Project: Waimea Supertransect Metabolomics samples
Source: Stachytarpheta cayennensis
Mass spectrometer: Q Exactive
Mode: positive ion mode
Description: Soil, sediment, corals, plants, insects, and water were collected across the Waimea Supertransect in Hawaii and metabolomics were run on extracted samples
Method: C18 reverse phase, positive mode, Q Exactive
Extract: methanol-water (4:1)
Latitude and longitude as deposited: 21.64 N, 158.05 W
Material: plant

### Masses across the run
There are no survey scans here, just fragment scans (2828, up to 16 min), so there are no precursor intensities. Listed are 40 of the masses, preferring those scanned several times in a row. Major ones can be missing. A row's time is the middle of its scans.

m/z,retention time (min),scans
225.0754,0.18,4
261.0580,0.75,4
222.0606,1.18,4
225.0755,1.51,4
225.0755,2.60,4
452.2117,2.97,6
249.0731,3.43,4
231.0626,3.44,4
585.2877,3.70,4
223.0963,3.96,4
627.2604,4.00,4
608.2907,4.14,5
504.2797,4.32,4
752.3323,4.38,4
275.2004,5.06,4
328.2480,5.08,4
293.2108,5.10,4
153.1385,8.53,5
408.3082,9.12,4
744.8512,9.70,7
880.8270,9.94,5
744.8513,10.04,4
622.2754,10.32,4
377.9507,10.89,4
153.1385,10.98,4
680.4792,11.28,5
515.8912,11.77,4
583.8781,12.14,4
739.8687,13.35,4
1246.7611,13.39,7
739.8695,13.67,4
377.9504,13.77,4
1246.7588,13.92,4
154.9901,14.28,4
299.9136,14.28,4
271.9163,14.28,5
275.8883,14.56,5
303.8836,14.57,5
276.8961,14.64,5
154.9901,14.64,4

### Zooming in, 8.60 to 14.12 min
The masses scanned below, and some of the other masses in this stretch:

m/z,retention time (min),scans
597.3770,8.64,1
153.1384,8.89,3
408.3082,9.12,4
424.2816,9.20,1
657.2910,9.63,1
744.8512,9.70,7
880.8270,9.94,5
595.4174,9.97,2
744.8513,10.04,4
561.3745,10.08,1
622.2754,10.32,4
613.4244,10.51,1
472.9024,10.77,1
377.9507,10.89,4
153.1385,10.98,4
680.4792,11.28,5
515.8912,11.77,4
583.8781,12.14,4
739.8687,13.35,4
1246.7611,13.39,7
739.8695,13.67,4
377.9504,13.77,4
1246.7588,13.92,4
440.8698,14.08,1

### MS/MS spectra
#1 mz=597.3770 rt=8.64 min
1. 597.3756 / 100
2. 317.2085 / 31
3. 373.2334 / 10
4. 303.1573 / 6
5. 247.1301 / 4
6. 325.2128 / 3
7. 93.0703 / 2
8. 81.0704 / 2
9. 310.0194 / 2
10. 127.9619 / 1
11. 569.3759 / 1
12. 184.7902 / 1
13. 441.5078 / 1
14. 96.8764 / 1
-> Low-mass fragments fit 93.0703 C7H9+, 81.0704 C6H9+. Formula: undetermined. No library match.

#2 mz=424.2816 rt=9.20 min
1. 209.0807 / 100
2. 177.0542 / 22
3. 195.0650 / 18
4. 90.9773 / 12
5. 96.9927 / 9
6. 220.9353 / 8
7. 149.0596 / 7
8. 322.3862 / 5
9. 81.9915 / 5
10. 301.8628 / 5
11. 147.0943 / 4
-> Formula candidates: C20H43NO6P+, score 0.62. Top candidate: [M+H]+ of C20H42NO6P. Under C20H43NO6P+: fragments: 177.0542 C10H9O3+, 149.0596 C9H9O2+, 96.9927 C4HO3+, 81.9915 C3NO2+. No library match.

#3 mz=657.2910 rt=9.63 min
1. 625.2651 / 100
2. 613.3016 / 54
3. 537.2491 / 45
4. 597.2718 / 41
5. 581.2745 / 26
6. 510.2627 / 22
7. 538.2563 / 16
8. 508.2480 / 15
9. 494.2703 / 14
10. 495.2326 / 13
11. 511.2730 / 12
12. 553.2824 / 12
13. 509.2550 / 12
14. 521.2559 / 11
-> Likely formula C36H40N4O8 ([M+H]+, ion C36H41N4O8+).
Peak formulas, by exact mass:
494.2703 = C33H36NO3+
495.2326 = C34H29N3O+•
508.2480 = C33H34NO4+
511.2730 = C33H37NO4+•
538.2563 = C29H36N3O7+
553.2824 = C33H37N4O4+
597.2718 = C34H37N4O6+
613.3016 = C35H41N4O6+
625.2651 = C35H37N4O7+

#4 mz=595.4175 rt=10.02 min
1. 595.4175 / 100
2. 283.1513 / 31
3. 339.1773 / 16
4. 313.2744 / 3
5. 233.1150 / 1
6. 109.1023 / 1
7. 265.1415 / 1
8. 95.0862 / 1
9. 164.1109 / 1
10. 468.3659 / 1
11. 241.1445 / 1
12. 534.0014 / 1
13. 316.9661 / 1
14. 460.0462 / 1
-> Likely formula C32H60O8 ([M+Na]+, ion C32H60NaO8+).
Peak formulas, by exact mass:
283.1513 = C13H24NaO5+
313.2744 = C19H37O3+
339.1773 = C16H28NaO6+
595.4175 = C32H60NaO8+ (precursor)

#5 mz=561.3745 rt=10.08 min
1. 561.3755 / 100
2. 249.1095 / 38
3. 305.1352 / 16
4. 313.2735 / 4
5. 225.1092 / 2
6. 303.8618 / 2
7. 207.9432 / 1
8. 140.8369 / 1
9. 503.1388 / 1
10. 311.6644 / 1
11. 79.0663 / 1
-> Ion formula probably C31H54NaO7+.
Peak formulas, by exact mass:
225.1092 = C10H18NaO4+
249.1095 = C12H18NaO4+
305.1352 = C15H22NaO5+
313.2735 = C19H37O3+
561.3755 = C31H54NaO7+ (precursor)

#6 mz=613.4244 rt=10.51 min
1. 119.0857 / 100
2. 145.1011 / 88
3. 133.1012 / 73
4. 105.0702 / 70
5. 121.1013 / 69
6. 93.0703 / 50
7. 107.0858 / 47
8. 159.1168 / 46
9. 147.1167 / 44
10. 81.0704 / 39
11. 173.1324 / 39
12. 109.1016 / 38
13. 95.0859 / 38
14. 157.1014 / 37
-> Ion formula probably C41H57O4+.
Peak formulas, by exact mass:
81.0704 = C6H9+
93.0703 = C7H9+
95.0859 = C7H11+
105.0702 = C8H9+
107.0858 = C8H11+
109.1016 = C8H13+
119.0857 = C9H11+
121.1013 = C9H13+
133.1012 = C10H13+
145.1011 = C11H13+
147.1167 = C11H15+
157.1014 = C12H13+
159.1168 = C12H15+
173.1324 = C13H17+

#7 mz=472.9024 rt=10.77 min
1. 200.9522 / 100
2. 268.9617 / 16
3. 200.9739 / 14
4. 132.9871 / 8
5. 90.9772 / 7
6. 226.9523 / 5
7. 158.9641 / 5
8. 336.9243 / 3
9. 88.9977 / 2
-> Reads as inorganic or metal-containing ion.

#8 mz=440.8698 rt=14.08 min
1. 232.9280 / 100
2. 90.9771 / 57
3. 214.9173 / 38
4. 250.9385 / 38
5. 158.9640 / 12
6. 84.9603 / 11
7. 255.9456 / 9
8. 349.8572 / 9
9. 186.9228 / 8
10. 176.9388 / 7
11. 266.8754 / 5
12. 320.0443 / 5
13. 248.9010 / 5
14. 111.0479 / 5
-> Reads as inorganic or metal-containing ion.

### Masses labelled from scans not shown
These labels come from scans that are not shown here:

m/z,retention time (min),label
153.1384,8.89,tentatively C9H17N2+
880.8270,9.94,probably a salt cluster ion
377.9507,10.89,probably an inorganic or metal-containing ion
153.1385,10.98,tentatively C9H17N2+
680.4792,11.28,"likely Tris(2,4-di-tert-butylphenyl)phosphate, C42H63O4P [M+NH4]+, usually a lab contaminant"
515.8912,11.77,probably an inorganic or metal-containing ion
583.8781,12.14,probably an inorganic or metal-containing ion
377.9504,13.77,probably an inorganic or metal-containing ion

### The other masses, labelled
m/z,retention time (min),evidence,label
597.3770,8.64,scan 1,unknown
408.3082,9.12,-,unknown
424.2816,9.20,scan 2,unknown
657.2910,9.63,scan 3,probably C36H40N4O8 [M+H]+
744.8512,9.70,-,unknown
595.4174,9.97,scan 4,probably C32H60O8 [M+Na]+
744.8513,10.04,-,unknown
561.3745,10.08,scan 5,tentatively C31H54NaO7+
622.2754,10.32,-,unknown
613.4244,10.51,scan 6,tentatively C41H57O4+
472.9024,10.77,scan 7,probably an inorganic or metal-containing ion
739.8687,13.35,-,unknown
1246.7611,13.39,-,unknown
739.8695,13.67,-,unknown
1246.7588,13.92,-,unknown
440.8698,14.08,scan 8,probably an inorganic or metal-containing ion